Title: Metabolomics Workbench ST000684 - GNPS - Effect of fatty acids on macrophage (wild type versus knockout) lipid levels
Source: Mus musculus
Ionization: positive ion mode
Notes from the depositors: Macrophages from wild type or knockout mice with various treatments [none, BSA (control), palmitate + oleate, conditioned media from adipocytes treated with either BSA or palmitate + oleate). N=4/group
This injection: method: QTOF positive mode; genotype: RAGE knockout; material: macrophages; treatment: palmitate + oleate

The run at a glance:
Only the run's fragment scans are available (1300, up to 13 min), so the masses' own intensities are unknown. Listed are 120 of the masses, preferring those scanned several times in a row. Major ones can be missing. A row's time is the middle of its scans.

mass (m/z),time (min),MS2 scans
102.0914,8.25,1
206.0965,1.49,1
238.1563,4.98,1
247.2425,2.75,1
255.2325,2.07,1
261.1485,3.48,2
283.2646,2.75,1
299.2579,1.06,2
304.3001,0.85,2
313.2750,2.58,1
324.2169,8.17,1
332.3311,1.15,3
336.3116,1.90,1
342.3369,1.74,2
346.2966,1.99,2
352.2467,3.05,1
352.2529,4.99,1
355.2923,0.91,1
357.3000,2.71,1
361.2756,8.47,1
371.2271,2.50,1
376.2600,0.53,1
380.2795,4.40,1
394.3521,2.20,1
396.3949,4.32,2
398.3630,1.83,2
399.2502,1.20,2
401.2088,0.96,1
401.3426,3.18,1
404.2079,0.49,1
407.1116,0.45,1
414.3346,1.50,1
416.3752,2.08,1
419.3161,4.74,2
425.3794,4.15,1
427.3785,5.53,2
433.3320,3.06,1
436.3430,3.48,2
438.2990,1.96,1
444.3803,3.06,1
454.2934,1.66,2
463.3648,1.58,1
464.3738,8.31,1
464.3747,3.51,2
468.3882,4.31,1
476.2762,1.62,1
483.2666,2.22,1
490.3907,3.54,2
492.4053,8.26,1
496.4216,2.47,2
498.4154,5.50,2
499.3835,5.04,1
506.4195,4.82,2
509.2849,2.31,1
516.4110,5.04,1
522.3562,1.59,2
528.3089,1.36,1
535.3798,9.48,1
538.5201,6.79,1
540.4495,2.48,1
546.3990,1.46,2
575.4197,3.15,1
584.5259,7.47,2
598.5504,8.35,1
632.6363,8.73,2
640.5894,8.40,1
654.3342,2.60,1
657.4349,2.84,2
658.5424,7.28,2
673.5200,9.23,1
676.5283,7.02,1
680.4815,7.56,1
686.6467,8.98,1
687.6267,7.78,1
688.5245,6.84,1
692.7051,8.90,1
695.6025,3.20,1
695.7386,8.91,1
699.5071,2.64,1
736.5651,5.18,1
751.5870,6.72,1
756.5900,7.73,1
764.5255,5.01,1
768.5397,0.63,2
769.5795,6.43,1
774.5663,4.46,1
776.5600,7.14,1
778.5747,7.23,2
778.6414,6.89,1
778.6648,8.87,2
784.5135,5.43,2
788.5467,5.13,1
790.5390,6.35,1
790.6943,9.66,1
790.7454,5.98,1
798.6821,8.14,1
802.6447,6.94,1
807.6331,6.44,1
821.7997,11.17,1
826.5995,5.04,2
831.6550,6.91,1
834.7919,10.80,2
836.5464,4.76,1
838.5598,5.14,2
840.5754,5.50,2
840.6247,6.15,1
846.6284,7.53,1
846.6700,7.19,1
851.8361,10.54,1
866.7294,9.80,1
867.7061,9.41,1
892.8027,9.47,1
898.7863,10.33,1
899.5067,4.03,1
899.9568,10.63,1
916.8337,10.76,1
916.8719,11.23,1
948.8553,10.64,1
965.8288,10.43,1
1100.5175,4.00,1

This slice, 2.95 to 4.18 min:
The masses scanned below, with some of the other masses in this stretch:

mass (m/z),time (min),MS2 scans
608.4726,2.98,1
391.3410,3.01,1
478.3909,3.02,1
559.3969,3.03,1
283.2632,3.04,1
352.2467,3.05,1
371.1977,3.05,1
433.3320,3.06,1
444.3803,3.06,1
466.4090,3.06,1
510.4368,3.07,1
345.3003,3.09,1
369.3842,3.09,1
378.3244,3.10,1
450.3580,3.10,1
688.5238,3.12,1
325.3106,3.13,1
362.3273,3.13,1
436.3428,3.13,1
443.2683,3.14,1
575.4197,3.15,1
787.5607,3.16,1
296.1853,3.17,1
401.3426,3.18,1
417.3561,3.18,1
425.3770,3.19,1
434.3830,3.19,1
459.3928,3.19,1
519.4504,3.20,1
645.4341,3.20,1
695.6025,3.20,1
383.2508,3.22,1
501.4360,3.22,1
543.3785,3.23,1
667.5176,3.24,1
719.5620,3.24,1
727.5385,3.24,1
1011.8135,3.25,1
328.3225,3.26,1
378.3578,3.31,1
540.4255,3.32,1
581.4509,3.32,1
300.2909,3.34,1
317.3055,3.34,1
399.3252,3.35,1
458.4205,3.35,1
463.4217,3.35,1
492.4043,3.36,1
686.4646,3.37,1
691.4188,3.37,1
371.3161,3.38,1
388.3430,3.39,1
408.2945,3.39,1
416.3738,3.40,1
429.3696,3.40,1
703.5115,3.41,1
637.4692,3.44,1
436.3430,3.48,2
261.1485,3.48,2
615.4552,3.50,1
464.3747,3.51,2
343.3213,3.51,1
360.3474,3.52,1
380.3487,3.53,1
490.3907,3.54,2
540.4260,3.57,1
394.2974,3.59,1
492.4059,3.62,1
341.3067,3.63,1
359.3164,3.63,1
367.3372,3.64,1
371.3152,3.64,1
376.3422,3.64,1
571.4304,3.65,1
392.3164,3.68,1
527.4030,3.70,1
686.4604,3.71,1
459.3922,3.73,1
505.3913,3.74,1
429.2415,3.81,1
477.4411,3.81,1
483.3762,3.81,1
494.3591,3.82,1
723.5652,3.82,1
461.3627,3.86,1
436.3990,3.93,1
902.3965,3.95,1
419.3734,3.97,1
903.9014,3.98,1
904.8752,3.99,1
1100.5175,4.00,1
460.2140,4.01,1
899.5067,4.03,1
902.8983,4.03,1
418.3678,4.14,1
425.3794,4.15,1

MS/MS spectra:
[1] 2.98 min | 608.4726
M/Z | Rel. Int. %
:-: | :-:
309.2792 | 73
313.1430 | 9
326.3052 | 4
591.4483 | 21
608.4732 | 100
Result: Ion C32H66NO9+, likely [M+NH4]+ of C32H62O9; structure open. Class: Fatty Acyls.
Fragment ions:
- 309.2792 = C20H37O2+
- 326.3052 = C20H40NO2+
- 591.4483 = C32H63O9+ loss of NH3
- 608.4732 = C32H66NO9+ precursor
Possible structures for C32H62O9 [M+NH4]+ (probability):
- CCCCCCCCC=CCCCCCCCC(=O)OCCOCCOCCOCCOCCOCCOCCO (in silico), p=0.16
- none of these, p=0.84

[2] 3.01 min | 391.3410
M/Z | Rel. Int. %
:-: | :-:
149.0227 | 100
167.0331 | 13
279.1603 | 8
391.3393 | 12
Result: Formula: undetermined. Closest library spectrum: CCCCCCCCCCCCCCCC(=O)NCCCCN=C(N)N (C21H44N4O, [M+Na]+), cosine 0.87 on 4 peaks; too weak to name it.

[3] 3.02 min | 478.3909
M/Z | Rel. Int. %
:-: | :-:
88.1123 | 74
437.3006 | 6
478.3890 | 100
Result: Composition C29H52NO4+; not identified further. This scan alone may not settle the call.
Fragment ions:
- 88.1123 = C5H14N+
- 478.3890 = C29H52NO4+ precursor

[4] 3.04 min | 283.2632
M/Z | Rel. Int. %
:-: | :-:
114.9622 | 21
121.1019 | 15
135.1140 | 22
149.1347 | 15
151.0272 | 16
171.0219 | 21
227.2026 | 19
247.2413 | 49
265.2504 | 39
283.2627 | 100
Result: Composition C18H35O2+; not identified further.

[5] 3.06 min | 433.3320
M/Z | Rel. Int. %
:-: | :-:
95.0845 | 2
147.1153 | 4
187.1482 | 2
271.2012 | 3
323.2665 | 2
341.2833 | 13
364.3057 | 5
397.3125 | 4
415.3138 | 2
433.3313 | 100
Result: Tentatively the lipid MG 24:5 (C27H44O4, [M+H]+).

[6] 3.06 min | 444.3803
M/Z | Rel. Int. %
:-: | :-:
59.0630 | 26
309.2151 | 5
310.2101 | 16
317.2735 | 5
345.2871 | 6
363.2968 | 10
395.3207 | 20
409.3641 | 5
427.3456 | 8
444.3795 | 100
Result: Formula: undetermined. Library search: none.

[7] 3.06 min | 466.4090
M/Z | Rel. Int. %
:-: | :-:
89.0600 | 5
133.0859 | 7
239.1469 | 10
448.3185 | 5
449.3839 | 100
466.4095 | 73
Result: Tentatively CCCCCCCCCCCCCCCOCCOCCOCCOCCOCCO or a related isomer (C25H52O6, [M+NH4]+). Class: Organooxygen compounds.
Fragment ions:
- 449.3839 = C25H53O6+ loss of NH3
- 466.4095 = C25H56NO6+ precursor

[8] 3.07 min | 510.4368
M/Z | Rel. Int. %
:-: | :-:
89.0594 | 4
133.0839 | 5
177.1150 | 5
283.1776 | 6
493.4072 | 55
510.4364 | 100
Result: Mass differences fit NH3 to 493.4072. Fragments with one fitting formula: 89.0594 C4H9O2+. Formula: undetermined. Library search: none.

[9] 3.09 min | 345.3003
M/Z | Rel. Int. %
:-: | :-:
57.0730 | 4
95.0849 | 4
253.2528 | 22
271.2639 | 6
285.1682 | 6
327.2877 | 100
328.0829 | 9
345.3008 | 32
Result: Tentatively the lipid MG 17:0 (C20H40O4, [M+H]+).
Fragment ions:
- 95.0849 = C7H11+
- 253.2528 = C17H33O+ loss of C3H8O3
- 271.2639 = C17H35O2+ loss of C3H6O2
- 327.2877 = C20H39O3+ loss of H2O
- 345.3008 = C20H41O4+ precursor

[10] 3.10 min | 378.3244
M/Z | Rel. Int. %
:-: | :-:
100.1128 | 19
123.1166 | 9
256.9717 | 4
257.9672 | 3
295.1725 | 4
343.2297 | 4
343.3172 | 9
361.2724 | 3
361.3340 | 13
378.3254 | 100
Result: Fragments with one fitting formula: 123.1166 C9H15+, 100.1128 C6H14N+. Formula: undetermined. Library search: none.

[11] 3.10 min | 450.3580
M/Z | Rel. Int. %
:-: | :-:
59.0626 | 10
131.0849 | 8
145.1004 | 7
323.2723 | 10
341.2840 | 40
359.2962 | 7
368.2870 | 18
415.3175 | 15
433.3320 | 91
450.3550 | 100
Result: Appears at about the same time as scan 5, and the two masses fit one molecule, C27H44O4, as [M+H]+ there and [M+NH4]+ here. Probably MG 24:5, C27H44O4, as [M+NH4]+.
Fragment ions:
- 131.0849 = C10H11+
- 145.1004 = C11H13+
- 323.2723 = C24H35+
- 341.2840 = C24H37O+
- 359.2962 = C24H39O2+ loss of C3H9NO2
- 433.3320 = C27H45O4+ loss of NH3
- 450.3550 = C27H48NO4+ precursor

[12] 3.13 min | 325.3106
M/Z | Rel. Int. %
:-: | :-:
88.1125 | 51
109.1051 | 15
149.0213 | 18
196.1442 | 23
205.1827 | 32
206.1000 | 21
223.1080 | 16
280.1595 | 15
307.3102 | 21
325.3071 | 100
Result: Fragments with one fitting formula: 88.1125 C5H14N+. Formula: undetermined. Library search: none.

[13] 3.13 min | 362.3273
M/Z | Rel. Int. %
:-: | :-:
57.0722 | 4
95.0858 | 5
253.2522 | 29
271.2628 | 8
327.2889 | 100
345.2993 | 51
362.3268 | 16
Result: Elutes with scan 9, and the two masses fit one molecule, C20H40O4, as [M+H]+ there and [M+NH4]+ here. Probably MG 17:0, C20H40O4, as [M+NH4]+.
Fragment ions:
- 95.0858 = C7H11+
- 253.2522 = C17H33O+
- 271.2628 = C17H35O2+ loss of C3H9NO2
- 327.2889 = C20H39O3+ loss of H2O + NH3
- 345.2993 = C20H41O4+ loss of NH3
- 362.3268 = C20H44NO4+ precursor

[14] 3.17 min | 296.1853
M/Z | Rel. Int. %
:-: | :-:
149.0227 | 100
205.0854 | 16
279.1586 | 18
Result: Likely Dibutyl phthalate, CCCCOC(=O)c1ccccc1C(=O)OCCCC or a close isomer (C16H22O4, [M+NH4]+).
Fragment ions:
- 149.0227 = C8H5O3+
- 279.1586 = C16H23O4+ loss of NH3
Possible structures for C16H22O4 [M+NH4]+ (probability):
- Dibutyl phthalate, CCCCOC(=O)c1ccccc1C(=O)OCCCC, p=0.45
- Diisobutyl phthalate, CC(C)COC(=O)c1ccccc1C(=O)OCC(C)C, p=0.03
- none of these, p=0.52

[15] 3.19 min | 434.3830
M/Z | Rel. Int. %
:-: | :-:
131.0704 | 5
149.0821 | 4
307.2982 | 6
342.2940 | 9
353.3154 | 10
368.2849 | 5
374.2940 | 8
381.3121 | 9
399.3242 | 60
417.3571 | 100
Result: Mass differences fit NH3 to 417.3571. Fragments with one fitting formula: 131.0704 C6H11O3+. Formula: undetermined. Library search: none.

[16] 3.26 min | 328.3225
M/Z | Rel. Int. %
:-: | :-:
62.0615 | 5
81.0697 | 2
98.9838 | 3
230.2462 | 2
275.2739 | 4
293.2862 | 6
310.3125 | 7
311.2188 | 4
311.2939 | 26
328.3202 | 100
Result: Composition C20H42NO2+; not identified further.
Fragment ions:
- 81.0697 = C6H9+
- 275.2739 = C20H35+ loss of 2 H2O + NH3
- 311.2939 = C20H39O2+ loss of NH3
- 328.3202 = C20H42NO2+ precursor

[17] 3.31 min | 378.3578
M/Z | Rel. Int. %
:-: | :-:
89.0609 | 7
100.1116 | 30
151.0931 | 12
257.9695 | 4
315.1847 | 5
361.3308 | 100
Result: Ion formula probably C21H48NO4+.
Fragment ions:
- 361.3308 = C21H45O4+ loss of NH3

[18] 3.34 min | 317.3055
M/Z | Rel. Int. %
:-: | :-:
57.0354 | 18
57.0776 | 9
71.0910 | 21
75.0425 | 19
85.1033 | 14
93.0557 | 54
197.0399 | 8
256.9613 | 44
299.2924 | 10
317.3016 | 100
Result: Ion formula probably C19H41O3+. This scan alone may not settle the call.

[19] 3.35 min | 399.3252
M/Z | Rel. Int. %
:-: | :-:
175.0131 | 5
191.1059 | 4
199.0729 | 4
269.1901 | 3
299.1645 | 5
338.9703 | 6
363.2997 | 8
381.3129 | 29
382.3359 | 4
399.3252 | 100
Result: Ion formula probably C27H43O2+. Class: Steroids and steroid derivatives.
Fragment ions:
- 191.1059 = C12H15O2+
- 269.1901 = C19H25O+ loss of C8H18O
- 381.3129 = C27H41O+ loss of H2O
- 399.3252 = C27H43O2+ precursor

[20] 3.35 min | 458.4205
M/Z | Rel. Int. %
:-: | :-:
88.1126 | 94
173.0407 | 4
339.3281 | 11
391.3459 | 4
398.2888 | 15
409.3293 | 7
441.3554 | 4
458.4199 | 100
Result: Ion formula probably C27H56NO4+. This scan alone may not settle the call.
Fragment ions:
- 88.1126 = C5H14N+
- 458.4199 = C27H56NO4+ precursor

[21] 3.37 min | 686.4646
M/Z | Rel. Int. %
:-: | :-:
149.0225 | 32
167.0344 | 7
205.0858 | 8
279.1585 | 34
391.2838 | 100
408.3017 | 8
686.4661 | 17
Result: Ion formula probably C40H64NO8+. This ion alone may not settle the call.
Fragment ions:
- 149.0225 = C8H5O3+
- 167.0344 = C8H7O4+
- 205.0858 = C12H13O3+
- 279.1585 = C16H23O4+
- 391.2838 = C24H39O4+
- 686.4661 = C40H64NO8+ precursor

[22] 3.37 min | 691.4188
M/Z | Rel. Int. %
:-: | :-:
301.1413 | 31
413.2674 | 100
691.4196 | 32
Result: Ion formula probably C40H60NaO8+.
Fragment ions:
- 301.1413 = C16H22NaO4+
- 691.4196 = C40H60NaO8+ precursor

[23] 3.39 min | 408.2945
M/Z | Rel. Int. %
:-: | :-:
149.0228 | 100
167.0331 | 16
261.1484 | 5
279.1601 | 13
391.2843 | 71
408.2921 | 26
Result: Ion formula probably C24H42NO2S+. This scan alone may not settle the call. Some main peaks are unassigned, so the spectrum may be mixed.

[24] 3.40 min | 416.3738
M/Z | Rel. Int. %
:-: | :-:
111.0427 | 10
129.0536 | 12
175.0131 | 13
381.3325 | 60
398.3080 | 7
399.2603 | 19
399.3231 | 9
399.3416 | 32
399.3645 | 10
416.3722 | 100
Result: Ion formula probably C24H50NO4+.

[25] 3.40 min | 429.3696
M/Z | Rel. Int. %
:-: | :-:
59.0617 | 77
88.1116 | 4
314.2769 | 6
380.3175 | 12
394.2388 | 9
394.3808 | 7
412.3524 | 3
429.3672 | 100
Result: Composition C24H49N2O4+; not identified further. This ion alone may not settle the call.

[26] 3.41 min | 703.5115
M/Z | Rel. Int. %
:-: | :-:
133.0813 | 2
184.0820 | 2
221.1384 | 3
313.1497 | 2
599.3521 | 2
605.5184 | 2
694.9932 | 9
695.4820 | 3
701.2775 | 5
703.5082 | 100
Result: Ion formula probably C40H72NaO8+. This ion alone may not settle the call.

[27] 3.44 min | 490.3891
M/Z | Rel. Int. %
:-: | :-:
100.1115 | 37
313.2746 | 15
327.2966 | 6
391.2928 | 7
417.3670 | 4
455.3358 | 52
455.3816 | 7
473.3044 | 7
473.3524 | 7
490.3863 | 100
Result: Ion formula probably C30H52NO4+. This scan alone may not settle the call.

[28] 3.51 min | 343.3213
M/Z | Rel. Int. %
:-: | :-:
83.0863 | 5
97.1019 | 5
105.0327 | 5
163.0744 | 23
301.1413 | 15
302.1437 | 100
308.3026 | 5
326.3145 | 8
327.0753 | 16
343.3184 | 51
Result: Composition C21H43O3+; not identified further. Some main peaks are unassigned, so the spectrum may be mixed.

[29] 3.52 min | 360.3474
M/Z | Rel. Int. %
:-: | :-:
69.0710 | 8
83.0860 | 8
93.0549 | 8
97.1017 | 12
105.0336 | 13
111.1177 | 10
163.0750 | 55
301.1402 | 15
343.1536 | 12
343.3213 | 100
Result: Tentatively the lipid MG O-18:1 (C21H42O3, [M+NH4]+).
Fragment ions:
- 83.0860 = C6H11+
- 93.0549 = C3H9O3+
- 97.1017 = C7H13+
- 111.1177 = C8H15+
- 343.3213 = C21H43O3+ loss of NH3

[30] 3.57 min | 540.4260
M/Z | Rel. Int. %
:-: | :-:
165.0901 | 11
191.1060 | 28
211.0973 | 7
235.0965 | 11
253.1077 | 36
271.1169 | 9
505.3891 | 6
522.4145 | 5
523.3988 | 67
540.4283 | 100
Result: Ion formula probably C31H58NO6+.
Fragment ions:
- 165.0901 = C10H13O2+
- 191.1060 = C12H15O2+
- 211.0973 = C11H15O4+
- 235.0965 = C13H15O4+
- 253.1077 = C13H17O5+
- 271.1169 = C13H19O6+
- 505.3891 = C31H53O5+ loss of H2O + NH3
- 522.4145 = C31H56NO5+ loss of H2O
- 523.3988 = C31H55O6+ loss of NH3
- 540.4283 = C31H58NO6+ precursor

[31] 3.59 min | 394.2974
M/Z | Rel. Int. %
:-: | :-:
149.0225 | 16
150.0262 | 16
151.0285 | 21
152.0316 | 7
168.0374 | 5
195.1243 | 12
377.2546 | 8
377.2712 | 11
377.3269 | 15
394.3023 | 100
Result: Mass differences fit NH3 to 377.2712. Formula: undetermined. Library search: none.

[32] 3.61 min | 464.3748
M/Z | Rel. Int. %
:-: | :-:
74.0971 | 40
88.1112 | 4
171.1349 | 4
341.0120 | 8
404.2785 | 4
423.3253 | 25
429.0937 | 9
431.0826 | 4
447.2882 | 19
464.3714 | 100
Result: Ion formula probably C28H50NO4+. This scan alone may not settle the call.

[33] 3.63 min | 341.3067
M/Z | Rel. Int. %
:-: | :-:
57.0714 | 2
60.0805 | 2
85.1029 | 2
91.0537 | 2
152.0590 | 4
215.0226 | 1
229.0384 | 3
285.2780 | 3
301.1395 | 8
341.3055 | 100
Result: Composition C21H41O3+; not identified further. This scan alone may not settle the call.

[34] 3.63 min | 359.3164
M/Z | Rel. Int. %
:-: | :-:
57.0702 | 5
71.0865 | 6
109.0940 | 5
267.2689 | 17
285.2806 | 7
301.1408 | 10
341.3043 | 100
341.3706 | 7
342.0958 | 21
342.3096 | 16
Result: Tentatively the lipid MG 18:0 (C21H42O4, [M+H]+). This scan alone may not settle the call.
Fragment ions:
- 57.0702 = C4H9+
- 267.2689 = C18H35O+ loss of C3H8O3
- 341.3043 = C21H41O3+ loss of H2O

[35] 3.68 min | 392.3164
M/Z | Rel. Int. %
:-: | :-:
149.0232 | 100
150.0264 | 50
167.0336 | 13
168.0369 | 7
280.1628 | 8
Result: Ion formula probably C24H42NO3+. The call may need more than this one scan.
Fragment ions:
- 149.0232 = C8H5O3+

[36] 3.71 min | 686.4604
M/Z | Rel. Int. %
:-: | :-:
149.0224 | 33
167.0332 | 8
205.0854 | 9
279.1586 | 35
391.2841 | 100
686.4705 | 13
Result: Ion formula probably C40H64NO8+. This ion alone may not settle the call.
Fragment ions:
- 149.0224 = C8H5O3+
- 167.0332 = C8H7O4+
- 205.0854 = C12H13O3+
- 279.1586 = C16H23O4+
- 391.2841 = C24H39O4+

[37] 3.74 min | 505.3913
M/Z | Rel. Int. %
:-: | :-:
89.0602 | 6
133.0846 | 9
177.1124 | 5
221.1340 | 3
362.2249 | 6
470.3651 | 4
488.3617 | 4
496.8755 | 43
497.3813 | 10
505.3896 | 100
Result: Mass differences fit NH3 to 488.3617. Fragments with one fitting formula: 89.0602 C4H9O2+. Formula: undetermined. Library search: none.

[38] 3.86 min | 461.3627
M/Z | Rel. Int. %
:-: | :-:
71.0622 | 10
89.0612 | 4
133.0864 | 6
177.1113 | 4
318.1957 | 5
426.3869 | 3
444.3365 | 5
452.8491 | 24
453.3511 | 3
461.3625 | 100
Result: Mass differences fit NH3 to 444.3365. Fragments with one fitting formula: 133.0864 C6H13O3+. Possible markers: 133.0864 (polyethylene glycol unit). Formula: undetermined. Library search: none.

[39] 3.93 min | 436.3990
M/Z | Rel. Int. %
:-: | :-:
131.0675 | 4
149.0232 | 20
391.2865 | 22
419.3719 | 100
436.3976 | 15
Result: Ion C24H54NO5+, likely [M+NH4]+ of C24H50O5; structure open. Class: Glycerolipids.
Fragment ions:
- 419.3719 = C24H51O5+ loss of NH3
- 436.3976 = C24H54NO5+ precursor
Possible structures for C24H50O5 [M+NH4]+ (probability):
- CC(C)CCCCCCCCCCCCCCCOCC(O)COCC(O)CO, p=0.27
- 3-(2-hydroxy-3-octadecoxypropoxy)propane-1,2-diol, CCCCCCCCCCCCCCCCCCOCC(O)COCC(O)CO, p=0.26
- CCCCCCC(C)CCCCCCCCCCOCC(O)COCC(O)CO, p=0.05
- CC(C)CCCCCCCCCCCCCCCOC(CO)COCC(O)CO, p=0.04
- 2-[2-[2-(2-hexadecoxyethoxy)ethoxy]ethoxy]ethanol, CCCCCCCCCCCCCCCCOCCOCCOCCOCCO, p=0.03
- none of these, p=0.35

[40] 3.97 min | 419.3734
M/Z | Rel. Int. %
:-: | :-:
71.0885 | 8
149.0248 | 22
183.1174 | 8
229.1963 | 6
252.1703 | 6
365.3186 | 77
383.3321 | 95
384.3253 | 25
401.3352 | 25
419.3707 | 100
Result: Comes out with scan 39, and the two masses fit one molecule, C24H50O5, as [M+NH4]+ there and [M+H]+ here. So this ion is probably C24H51O5+.

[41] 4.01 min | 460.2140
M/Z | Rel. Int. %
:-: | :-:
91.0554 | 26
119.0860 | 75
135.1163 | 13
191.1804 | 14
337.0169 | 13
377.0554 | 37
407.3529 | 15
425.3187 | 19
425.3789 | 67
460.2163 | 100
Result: Fragments with one fitting formula: 135.1163 C10H15+, 119.0860 C9H11+. Formula: undetermined. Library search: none.

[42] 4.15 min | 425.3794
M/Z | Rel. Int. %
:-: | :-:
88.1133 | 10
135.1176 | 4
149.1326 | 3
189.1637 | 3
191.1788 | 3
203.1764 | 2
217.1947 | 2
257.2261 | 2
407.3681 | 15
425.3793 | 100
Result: Composition C30H49O+; not identified further.
Fragment ions:
- 135.1176 = C10H15+
- 149.1326 = C11H17+
- 189.1637 = C14H21+
- 191.1788 = C14H23+
- 217.1947 = C16H25+
- 257.2261 = C19H29+ loss of C11H20O
- 407.3681 = C30H47+ loss of H2O
- 425.3793 = C30H49O+ precursor
Possible structures (probability):
- Betulin, C=C(C)C1CCC2(CO)CCC3(C)C(CCC4C5(C)CCC(O)C(C)(C)C5CCC43C)C12 as [M+H-H2O]+, p=0.11
- Protopanaxadiol, CC(C)=CCCC(C)(O)C1CCC2(C)C1C(O)CC1C3(C)CCC(O)C(C)(C)C3CCC12C as [M+H-2H2O]+, p=0.05
- none of these, p=0.84

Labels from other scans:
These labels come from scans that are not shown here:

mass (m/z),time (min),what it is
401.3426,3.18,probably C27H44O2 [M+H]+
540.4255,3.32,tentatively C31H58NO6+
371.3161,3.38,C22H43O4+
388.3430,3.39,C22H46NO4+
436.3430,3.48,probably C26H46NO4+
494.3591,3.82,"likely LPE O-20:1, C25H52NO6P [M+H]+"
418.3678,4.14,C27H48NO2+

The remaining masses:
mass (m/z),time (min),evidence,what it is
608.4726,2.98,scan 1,probably C32H62O9 [M+NH4]+
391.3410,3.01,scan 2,no label
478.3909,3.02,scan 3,probably C29H52NO4+
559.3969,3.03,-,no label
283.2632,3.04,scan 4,probably C18H35O2+
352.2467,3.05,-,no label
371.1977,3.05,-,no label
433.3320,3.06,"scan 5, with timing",probably [M+H]+ of the molecule that gives 450.3580 (likely MG 24:5)
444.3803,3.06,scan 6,no label
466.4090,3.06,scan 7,"tentatively CCCCCCCCCCCCCCCOCCOCCOCCOCCOCCO or an isomer, C25H52O6 [M+NH4]+, usually a lab contaminant"
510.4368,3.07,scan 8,no label
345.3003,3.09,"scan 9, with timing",probably [M+H]+ of the molecule that gives 362.3273 (likely MG 17:0)
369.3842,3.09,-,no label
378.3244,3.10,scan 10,no label
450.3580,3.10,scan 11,"likely MG 24:5, C27H44O4 [M+NH4]+"
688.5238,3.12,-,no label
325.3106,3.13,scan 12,no label
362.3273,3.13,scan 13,"likely MG 17:0, C20H40O4 [M+NH4]+"
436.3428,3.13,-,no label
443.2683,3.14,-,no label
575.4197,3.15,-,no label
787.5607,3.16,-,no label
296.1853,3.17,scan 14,"likely Dibutyl phthalate or an isomer, C16H22O4 [M+NH4]+, usually a lab contaminant"
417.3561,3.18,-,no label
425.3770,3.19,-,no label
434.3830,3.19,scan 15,no label
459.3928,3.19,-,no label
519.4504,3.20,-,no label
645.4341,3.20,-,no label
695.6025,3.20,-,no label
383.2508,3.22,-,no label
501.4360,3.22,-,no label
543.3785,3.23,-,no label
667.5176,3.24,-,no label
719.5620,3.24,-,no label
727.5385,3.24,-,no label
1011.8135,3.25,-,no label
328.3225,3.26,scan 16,C20H42NO2+
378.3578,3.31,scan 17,tentatively C21H48NO4+
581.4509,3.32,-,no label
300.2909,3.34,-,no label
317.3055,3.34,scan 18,tentatively C19H41O3+
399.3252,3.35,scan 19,tentatively C27H43O2+
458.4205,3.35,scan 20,tentatively C27H56NO4+
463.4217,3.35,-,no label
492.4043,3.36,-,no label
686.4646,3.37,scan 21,tentatively C40H64NO8+
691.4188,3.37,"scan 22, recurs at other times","tentatively C40H60NaO8+ (perhaps background, or a peak's tail)"
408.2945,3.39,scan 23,tentatively C24H42NO2S+ (the spectrum may be mixed)
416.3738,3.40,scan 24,tentatively C24H50NO4+
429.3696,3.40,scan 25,probably C24H49N2O4+
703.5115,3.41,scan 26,tentatively C40H72NaO8+
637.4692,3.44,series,"probably an ethoxylated polymer, one of a series with steps of C2H4O"
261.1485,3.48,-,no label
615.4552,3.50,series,"probably an ethoxylated polymer, one of a series with steps of C2H4O"
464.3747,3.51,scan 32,tentatively C28H50NO4+
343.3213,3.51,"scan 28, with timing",probably [M+H]+ of the molecule that gives 360.3474 (tentatively MG O-18:1)
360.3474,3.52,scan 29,"tentatively MG O-18:1, C21H42O3 [M+NH4]+"
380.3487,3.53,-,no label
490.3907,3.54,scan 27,tentatively C30H52NO4+
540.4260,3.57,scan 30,tentatively C31H58NO6+
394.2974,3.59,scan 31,no label
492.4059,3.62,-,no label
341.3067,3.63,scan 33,probably C21H41O3+
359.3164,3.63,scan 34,"tentatively MG 18:0, C21H42O4 [M+H]+"
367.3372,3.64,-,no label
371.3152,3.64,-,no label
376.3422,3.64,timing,probably [M+NH4]+ of the molecule that gives 359.3164 (tentatively MG 18:0)
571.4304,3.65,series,"probably an ethoxylated polymer, one of a series with steps of C2H4O"
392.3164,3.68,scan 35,tentatively C24H42NO3+
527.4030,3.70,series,"probably an ethoxylated polymer, one of a series with steps of C2H4O"
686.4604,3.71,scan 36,tentatively C40H64NO8+
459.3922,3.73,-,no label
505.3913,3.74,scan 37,no label
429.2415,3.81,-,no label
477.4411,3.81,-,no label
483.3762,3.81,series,"probably an ethoxylated polymer, one of a series with steps of C2H4O"
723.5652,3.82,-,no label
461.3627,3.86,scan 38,no label
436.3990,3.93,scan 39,probably C24H50O5 [M+NH4]+
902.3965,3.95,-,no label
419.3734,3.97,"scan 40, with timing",probably [M+H]+ of the molecule that gives 436.3990 (C24H50O5)
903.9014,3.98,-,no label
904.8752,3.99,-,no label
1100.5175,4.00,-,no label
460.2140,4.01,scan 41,no label
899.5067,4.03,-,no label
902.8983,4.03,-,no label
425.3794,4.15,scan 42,C30H49O+

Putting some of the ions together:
- At 3.10 min, 2 masses probably come from one molecule, likely MG 24:5 (C27H44O4): 450.3580 [M+NH4]+ and 433.3320 [M+H]+.
- At 3.13 min, 2 masses probably come from one molecule, likely MG 17:0 (C20H40O4): 362.3273 [M+NH4]+ and 345.3003 [M+H]+.
- At 3.52 min, 2 masses probably come from one molecule, tentatively MG O-18:1 (C21H42O3): 360.3474 [M+NH4]+ and 343.3213 [M+H]+.
- At 3.63 min, 2 masses probably come from one molecule, tentatively MG 18:0 (C21H42O4): 359.3164 [M+H]+ and 376.3422 [M+NH4]+.
- At 3.93 min, 2 masses probably come from one molecule, C24H50O5: 436.3990 [M+NH4]+ and 419.3734 [M+H]+.